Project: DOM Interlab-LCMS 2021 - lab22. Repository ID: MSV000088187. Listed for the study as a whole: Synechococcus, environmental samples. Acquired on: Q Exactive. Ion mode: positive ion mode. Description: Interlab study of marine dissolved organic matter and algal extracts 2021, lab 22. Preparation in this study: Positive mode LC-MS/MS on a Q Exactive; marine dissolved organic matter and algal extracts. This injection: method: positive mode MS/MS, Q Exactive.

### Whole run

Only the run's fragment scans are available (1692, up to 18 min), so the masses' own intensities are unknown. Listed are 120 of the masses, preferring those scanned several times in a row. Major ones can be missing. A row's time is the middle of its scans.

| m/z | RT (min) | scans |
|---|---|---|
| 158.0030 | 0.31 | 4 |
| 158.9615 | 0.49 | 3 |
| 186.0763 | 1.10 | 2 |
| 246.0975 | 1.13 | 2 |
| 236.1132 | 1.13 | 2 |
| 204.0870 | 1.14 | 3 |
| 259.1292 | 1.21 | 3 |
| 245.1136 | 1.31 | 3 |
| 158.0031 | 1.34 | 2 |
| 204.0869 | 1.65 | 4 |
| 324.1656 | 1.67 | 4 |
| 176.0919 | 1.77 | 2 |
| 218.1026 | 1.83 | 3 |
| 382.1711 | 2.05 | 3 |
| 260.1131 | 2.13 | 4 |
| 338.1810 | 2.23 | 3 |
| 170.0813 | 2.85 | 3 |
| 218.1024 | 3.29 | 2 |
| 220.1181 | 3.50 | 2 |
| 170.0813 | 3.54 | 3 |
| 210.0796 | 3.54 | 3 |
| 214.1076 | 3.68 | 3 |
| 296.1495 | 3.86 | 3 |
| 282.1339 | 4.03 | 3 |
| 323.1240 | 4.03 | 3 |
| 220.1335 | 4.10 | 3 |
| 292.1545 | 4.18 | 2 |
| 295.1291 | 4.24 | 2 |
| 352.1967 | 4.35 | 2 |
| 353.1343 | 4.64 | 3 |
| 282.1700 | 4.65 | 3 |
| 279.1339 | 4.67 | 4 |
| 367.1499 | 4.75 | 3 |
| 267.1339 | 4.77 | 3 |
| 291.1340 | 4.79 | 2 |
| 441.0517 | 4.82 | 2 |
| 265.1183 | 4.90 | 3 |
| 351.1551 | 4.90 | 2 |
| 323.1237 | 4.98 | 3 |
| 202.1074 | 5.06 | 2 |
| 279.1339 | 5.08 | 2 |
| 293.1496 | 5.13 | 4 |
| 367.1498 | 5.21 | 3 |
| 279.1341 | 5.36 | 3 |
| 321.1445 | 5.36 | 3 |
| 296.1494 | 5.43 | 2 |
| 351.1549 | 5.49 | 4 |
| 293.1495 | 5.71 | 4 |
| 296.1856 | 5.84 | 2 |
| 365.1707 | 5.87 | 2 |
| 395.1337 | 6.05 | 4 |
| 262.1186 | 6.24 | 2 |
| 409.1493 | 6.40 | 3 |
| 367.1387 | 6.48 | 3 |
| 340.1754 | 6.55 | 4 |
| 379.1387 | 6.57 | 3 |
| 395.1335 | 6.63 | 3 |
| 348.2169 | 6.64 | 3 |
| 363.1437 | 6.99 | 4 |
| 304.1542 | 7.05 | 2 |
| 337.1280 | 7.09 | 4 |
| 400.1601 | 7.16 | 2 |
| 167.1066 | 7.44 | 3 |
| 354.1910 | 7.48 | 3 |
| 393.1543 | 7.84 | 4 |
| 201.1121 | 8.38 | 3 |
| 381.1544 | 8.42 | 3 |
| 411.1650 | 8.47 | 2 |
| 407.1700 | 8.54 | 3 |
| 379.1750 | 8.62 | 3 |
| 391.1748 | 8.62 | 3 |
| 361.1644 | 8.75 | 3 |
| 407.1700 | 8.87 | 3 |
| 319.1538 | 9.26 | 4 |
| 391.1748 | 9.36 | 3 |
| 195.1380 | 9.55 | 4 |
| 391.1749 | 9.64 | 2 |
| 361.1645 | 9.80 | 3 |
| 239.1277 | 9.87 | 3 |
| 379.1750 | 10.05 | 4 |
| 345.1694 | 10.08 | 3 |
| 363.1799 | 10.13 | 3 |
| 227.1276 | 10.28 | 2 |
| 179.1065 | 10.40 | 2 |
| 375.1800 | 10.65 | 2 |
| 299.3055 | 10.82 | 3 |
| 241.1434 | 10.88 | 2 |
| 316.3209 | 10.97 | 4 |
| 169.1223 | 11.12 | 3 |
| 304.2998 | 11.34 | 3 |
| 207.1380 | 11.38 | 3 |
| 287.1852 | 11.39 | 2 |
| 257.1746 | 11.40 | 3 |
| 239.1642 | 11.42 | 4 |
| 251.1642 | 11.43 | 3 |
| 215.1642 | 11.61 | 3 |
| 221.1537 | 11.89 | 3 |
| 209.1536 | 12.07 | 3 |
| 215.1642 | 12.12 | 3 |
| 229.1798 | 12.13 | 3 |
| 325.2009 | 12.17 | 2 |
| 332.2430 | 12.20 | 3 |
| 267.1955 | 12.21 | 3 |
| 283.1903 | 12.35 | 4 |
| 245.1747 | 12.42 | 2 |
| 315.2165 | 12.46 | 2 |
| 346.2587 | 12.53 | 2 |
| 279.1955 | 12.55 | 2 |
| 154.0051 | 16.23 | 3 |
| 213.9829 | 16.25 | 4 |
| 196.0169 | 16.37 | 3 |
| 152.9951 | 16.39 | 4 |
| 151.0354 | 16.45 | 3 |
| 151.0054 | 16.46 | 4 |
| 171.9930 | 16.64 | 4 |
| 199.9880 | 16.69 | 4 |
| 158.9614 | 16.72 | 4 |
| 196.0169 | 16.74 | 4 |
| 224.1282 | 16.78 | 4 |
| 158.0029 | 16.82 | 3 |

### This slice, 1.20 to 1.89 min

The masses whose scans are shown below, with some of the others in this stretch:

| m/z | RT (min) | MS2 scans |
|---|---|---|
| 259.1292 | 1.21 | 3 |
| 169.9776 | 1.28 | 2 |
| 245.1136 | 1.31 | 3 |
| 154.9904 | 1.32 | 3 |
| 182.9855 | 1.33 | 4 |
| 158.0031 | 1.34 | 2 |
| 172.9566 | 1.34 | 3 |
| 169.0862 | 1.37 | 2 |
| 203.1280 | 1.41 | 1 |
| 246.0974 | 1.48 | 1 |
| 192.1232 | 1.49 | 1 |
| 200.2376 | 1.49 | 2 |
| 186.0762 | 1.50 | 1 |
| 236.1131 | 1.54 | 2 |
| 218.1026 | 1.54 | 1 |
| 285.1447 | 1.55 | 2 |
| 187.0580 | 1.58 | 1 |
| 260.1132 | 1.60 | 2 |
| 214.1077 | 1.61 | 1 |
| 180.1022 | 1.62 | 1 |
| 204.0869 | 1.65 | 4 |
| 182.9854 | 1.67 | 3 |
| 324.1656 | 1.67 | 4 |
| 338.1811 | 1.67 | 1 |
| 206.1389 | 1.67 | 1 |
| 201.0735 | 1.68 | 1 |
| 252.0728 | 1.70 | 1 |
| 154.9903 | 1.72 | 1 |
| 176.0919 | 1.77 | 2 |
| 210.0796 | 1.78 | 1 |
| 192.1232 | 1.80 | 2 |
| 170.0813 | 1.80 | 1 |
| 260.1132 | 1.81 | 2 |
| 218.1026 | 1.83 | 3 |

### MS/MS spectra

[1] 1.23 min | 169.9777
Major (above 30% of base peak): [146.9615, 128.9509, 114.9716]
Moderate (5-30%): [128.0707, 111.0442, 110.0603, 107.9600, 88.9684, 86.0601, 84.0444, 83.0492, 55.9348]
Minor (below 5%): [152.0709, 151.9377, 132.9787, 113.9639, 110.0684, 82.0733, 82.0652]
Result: Likely inorganic or metal-containing ion.

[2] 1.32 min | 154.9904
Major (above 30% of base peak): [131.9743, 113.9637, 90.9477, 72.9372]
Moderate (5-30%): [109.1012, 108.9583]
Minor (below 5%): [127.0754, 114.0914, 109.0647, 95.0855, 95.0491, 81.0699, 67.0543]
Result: Likely inorganic or metal-containing ion.

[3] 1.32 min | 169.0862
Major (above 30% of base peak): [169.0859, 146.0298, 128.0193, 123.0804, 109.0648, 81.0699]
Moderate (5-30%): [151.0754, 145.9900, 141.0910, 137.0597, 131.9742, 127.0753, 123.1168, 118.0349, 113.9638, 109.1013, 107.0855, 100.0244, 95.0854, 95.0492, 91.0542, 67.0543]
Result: Ion formula C9H13O3+; adduct and structure open.
Fragment ions:
  67.0543 C5H7+
  81.0699 C6H9+
  91.0542 C7H7+
  95.0492 C6H7O+
  95.0854 C7H11+
  107.0855 C8H11+
  109.0648 C7H9O+
  123.0804 C8H11O+
  127.0753 C7H11O2+
  137.0597 C8H9O2+
  141.0910 C8H13O2+
  151.0754 C9H11O2+
  169.0859 C9H13O3+ precursor

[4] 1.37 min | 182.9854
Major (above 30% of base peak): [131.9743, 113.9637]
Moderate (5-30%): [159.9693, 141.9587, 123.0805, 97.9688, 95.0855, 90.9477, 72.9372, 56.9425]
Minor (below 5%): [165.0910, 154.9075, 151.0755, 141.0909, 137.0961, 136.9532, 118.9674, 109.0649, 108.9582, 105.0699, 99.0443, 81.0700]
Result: Likely inorganic or metal-containing ion. This scan alone may not settle the call.

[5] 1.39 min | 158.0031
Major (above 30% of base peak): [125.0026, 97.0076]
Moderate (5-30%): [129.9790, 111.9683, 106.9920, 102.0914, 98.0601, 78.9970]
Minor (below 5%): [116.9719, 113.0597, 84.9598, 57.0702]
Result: Not annotated.

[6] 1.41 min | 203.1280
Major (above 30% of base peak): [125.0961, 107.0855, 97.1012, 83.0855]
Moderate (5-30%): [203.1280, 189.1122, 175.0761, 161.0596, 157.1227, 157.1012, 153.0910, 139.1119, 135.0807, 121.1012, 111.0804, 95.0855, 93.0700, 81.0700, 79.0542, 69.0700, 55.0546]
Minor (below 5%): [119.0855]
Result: [M+H]+ of C10H18O4; a weak lead is COC(=O)CCCCCCCC(=O)O or something close to it.
Ranked candidates for C10H18O4 [M+H]+:
  COC(=O)CCCCCCCC(=O)O: 0.38
  Sebacic acid, O=C(O)CCCCCCCCC(=O)O: 0.09
  none of these: 0.53
Fragment ions:
  55.0546 C4H7+
  69.0700 C5H9+
  79.0542 C6H7+
  81.0700 C6H9+
  83.0855 C6H11+
  93.0700 C7H9+
  95.0855 C7H11+
  97.1012 C7H13+
  107.0855 C8H11+
  111.0804 C7H11O+
  119.0855 C9H11+
  121.1012 C9H13+
  125.0961 C8H13O+
  135.0807 C9H11O+
  139.1119 C9H15O+
  153.0910 C9H13O2+
  157.1227 C9H17O2+
  189.1122 C9H17O4+
  203.1280 C10H19O4+ precursor

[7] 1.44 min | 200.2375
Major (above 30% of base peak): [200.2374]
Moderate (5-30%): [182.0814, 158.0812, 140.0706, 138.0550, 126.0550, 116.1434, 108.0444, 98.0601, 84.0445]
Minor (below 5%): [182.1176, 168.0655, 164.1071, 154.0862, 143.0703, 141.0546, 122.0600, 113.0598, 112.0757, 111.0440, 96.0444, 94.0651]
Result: Tentative composition C13H30N+. This scan alone may not settle the call.

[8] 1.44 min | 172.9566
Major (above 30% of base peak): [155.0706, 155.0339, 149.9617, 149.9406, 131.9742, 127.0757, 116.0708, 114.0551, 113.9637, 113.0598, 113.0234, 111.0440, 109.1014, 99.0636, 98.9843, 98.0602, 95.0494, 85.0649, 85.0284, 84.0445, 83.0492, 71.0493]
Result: Likely inorganic or metal-containing ion. This scan alone may not settle the call.

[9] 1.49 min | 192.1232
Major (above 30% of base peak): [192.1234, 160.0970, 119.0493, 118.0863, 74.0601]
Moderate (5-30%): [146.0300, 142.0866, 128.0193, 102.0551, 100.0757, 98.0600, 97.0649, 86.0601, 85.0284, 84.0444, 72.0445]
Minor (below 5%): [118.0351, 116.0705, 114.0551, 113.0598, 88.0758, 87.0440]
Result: Likely formula C8H17NO4 ([M+H]+, ion C8H18NO4+).
Fragment ions:
  72.0445 C3H6NO+
  74.0601 C3H8NO+
  84.0444 C4H6NO+
  85.0284 C4H5O2+
  86.0601 C4H8NO+
  97.0649 C6H9O+
  98.0600 C5H8NO+
  100.0757 C5H10NO+
  102.0551 C4H8NO2+
  118.0863 C5H12NO2+
  142.0866 C7H12NO2+
  160.0970 C7H14NO3+
  192.1234 C8H18NO4+ precursor

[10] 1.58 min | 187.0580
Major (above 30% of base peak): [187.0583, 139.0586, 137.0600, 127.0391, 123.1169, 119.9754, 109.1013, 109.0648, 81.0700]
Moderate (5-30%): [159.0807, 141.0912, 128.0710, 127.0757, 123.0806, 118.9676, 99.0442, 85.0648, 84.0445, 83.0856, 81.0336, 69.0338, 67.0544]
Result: Tentative composition C6H12NaO5+. The call may need more than this one scan. Much of the strong signal is not assigned to this ion.

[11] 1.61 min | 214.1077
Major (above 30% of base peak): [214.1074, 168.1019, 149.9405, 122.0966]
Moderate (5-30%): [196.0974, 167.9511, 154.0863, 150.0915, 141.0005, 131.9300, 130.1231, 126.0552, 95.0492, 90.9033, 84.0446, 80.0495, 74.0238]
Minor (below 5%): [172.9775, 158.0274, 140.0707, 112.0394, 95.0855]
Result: Ion formula C10H16NO4+; adduct and structure open.
Fragment ions:
  74.0238 C2H4NO2+
  80.0495 C5H6N+
  84.0446 C4H6NO+
  95.0492 C6H7O+
  95.0855 C7H11+
  112.0394 C5H6NO2+
  122.0966 C8H12N+
  126.0552 C6H8NO2+
  130.1231 C7H16NO+
  140.0707 C7H10NO2+
  150.0915 C9H12NO+
  154.0863 C8H12NO2+
  168.1019 C9H14NO2+
  196.0974 C10H14NO3+
  214.1074 C10H16NO4+ precursor

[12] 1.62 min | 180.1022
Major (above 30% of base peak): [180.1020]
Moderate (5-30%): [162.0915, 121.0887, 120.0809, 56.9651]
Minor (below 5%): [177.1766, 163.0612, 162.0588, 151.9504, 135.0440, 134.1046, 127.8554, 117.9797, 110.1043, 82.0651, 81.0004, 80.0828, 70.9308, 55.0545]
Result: Likely formula C10H13NO2 ([M+H]+, ion C10H14NO2+).
Fragment ions:
  55.0545 C4H7+
  82.0651 C5H8N+
  120.0809 C8H10N+
  121.0887 C8H11N+•
  135.0440 C8H7O2+
  162.0915 C10H12NO+
  180.1020 C10H14NO2+ precursor

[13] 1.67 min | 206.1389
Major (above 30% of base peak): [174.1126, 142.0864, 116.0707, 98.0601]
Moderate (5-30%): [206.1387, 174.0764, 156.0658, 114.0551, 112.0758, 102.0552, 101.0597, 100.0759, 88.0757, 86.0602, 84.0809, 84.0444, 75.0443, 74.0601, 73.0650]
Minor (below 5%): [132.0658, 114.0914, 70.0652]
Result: Likely formula C9H19NO4 ([M+H]+, ion C9H20NO4+).
Fragment ions:
  70.0652 C4H8N+
  73.0650 C4H9O+
  74.0601 C3H8NO+
  75.0443 C3H7O2+
  84.0444 C4H6NO+
  84.0809 C5H10N+
  86.0602 C4H8NO+
  88.0757 C4H10NO+
  98.0601 C5H8NO+
  100.0759 C5H10NO+
  101.0597 C5H9O2+
  102.0552 C4H8NO2+
  112.0758 C6H10NO+
  114.0914 C6H12NO+
  116.0707 C5H10NO2+
  132.0658 C5H10NO3+
  142.0864 C7H12NO2+
  174.1126 C8H16NO3+
  206.1387 C9H20NO4+ precursor

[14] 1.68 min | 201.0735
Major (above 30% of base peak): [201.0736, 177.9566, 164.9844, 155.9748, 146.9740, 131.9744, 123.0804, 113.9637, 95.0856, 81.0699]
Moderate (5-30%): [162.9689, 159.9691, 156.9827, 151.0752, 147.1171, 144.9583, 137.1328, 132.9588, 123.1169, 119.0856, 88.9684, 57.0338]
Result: Tentative composition C7H14NaO5+. The call may need more than this one scan. Much of the strong signal is not assigned to this ion.

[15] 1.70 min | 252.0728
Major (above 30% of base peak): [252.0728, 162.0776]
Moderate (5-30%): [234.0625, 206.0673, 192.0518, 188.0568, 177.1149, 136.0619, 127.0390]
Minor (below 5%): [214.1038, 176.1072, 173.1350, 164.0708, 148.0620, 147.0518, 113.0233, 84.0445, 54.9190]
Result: Likely 2-(9H-purin-6-ylamino)butanedioic acid, O=C(O)CC(Nc1ncnc2[nH]cnc12)C(=O)O (C9H9N5O4, [M+H]+). Class: Carboxylic acids and derivatives.
Ranked candidates for C9H9N5O4 [M+H]+:
  2-(9H-purin-6-ylamino)butanedioic acid, O=C(O)CC(Nc1ncnc2[nH]cnc12)C(=O)O: 0.72
  none of these: 0.28
Fragment ions:
  113.0233 C5H5O3+
  127.0390 C6H7O3+
  136.0619 C5H6N5+ protonated adenine
  162.0776 C7H8N5+
  188.0568 C8H6N5O+
  192.0518 C7H6N5O2+ (*C(Nc1ncnc2[nH]cnc12)C(=O)O)
  206.0673 C8H8N5O2+
  234.0625 C9H8N5O3+
  252.0728 C9H10N5O4+ precursor

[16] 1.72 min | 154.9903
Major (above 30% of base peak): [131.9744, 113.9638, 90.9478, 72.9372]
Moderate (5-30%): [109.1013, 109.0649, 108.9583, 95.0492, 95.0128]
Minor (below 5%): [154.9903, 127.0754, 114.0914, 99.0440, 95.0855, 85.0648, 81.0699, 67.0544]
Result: Likely inorganic or metal-containing ion.

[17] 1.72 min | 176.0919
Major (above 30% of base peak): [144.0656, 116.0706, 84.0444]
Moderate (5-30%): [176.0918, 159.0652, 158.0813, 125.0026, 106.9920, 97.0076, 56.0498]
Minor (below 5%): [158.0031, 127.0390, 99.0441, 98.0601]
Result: [M+H]+ of C7H13NO4; best candidate, uncertain: dimethyl 2-aminopentanedioate, COC(=O)CCC(N)C(=O)OC. Class: Carboxylic acids and derivatives.
Ranked candidates for C7H13NO4 [M+H]+:
  dimethyl 2-aminopentanedioate, COC(=O)CCC(N)C(=O)OC: 0.69
  none of these: 0.31
Fragment ions:
  56.0498 C3H6N+
  84.0444 C4H6NO+
  116.0706 C5H10NO2+
  144.0656 C6H10NO3+
  158.0813 C7H12NO3+
  159.0652 C7H11O4+
  176.0918 C7H14NO4+ precursor

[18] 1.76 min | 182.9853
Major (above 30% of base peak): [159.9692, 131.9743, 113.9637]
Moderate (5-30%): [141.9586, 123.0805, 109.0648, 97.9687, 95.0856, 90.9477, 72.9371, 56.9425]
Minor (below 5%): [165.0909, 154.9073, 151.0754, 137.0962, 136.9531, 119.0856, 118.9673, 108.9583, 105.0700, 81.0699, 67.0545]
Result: Likely inorganic or metal-containing ion. This scan alone may not settle the call.

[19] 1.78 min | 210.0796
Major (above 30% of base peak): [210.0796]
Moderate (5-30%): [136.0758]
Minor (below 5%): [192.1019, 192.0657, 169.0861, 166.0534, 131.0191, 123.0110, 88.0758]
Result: By mass alone: 88.0758 C4H10NO+.

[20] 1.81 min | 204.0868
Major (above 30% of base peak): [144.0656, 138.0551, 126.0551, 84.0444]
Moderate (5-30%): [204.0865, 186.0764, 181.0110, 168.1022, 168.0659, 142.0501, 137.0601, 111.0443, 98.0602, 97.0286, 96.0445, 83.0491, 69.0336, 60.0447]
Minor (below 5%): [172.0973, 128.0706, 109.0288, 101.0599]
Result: Likely N-acetylglucosamine, CC(=O)NC1C(O)OC(CO)C(O)C1O or a close isomer (C8H15NO6, [M+H-H2O]+). Class: Organooxygen compounds.
Ranked candidates for C8H15NO6 [M+H-H2O]+:
  N-acetylglucosamine, CC(=O)NC1C(O)OC(CO)C(O)C1O: 0.44
  N-Acetyl-D-Mannosamine, CC(=O)NC(C=O)C(O)C(O)C(O)CO: 0.05
  none of these: 0.51
Fragment ions:
  60.0447 C2H6NO+
  69.0336 C4H5O+
  83.0491 C5H7O+
  84.0444 C4H6NO+
  96.0445 C5H6NO+
  97.0286 C5H5O2+
  98.0602 C5H8NO+
  101.0599 C5H9O2+
  109.0288 C6H5O2+
  111.0443 C6H7O2+
  126.0551 C6H8NO2+
  128.0706 C6H10NO2+
  138.0551 C7H8NO2+
  142.0501 C6H8NO3+
  144.0656 C6H10NO3+
  168.0659 C8H10NO3+
  186.0764 C8H12NO4+
  204.0865 C8H14NO5+ precursor

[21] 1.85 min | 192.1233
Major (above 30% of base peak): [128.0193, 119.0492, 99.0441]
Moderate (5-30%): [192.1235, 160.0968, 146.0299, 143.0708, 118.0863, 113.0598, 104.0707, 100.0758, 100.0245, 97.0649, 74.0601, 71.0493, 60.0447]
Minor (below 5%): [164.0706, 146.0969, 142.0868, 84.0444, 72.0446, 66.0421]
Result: Likely formula C8H17NO4 ([M+H]+, ion C8H18NO4+).
Fragment ions:
  60.0447 C2H6NO+
  71.0493 C4H7O+
  74.0601 C3H8NO+
  84.0444 C4H6NO+
  97.0649 C6H9O+
  99.0441 C5H7O2+
  100.0758 C5H10NO+
  104.0707 C4H10NO2+
  113.0598 C6H9O2+
  118.0863 C5H12NO2+
  142.0868 C7H12NO2+
  143.0708 C7H11O3+
  160.0968 C7H14NO3+
  192.1235 C8H18NO4+ precursor

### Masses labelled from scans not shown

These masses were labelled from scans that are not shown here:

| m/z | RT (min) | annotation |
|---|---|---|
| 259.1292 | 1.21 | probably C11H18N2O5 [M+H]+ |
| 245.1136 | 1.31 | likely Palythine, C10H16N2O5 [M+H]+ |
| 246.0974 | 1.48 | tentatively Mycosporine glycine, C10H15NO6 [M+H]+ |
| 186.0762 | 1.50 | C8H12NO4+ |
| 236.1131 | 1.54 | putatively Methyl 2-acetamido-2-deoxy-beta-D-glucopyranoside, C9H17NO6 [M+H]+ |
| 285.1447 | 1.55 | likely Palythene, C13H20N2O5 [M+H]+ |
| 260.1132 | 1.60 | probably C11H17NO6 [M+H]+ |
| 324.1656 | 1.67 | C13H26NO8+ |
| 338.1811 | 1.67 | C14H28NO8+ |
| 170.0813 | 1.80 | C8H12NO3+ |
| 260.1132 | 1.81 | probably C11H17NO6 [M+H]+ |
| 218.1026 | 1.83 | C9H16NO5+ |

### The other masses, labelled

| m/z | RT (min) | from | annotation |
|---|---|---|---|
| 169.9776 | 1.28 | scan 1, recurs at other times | probably an inorganic or metal-containing ion (perhaps background, or a peak's tail) |
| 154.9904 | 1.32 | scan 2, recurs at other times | probably an inorganic or metal-containing ion (perhaps background, or a peak's tail) |
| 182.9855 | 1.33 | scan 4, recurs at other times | probably an inorganic or metal-containing ion (perhaps background, or a peak's tail) |
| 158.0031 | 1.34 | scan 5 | unknown |
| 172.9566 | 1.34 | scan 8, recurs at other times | probably an inorganic or metal-containing ion (perhaps background, or a peak's tail) |
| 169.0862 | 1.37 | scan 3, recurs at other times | C9H13O3+ (perhaps background, or a peak's tail) |
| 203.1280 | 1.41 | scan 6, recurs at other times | tentatively COC(=O)CCCCCCCC(=O)O or an isomer, C10H18O4 [M+H]+ (perhaps background, or a peak's tail) |
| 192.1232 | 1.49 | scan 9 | probably C8H17NO4 [M+H]+ |
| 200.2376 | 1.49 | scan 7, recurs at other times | tentatively C13H30N+ (perhaps background, or a peak's tail) |
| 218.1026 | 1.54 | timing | probably [M+H-H2O]+ of the molecule that gives 236.1131 (C9H17NO6) |
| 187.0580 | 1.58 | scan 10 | tentatively C6H12NaO5+ (the spectrum may be mixed) |
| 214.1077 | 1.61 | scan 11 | C10H16NO4+ |
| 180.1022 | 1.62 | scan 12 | probably C10H13NO2 [M+H]+ |
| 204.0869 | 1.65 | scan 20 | likely N-acetylglucosamine or an isomer, C8H15NO6 [M+H-H2O]+ |
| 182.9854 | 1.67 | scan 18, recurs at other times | probably an inorganic or metal-containing ion (perhaps background, or a peak's tail) |
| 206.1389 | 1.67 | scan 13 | probably C9H19NO4 [M+H]+ |
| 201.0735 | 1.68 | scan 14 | tentatively C7H14NaO5+ (the spectrum may be mixed) |
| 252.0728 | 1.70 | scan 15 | likely 2-(9H-purin-6-ylamino)butanedioic acid, C9H9N5O4 [M+H]+ |
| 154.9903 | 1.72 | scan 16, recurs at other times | probably an inorganic or metal-containing ion (perhaps background, or a peak's tail) |
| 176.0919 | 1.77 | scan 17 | tentatively dimethyl 2-aminopentanedioate, C7H13NO4 [M+H]+ |
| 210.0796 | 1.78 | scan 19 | unknown |
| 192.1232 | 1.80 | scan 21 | probably C8H17NO4 [M+H]+ |

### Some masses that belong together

- At 1.54 min, 2 masses probably come from one molecule, putatively Methyl 2-acetamido-2-deoxy-beta-D-glucopyranoside (C9H17NO6): 236.1131 [M+H]+ and 218.1026 [M+H-H2O]+.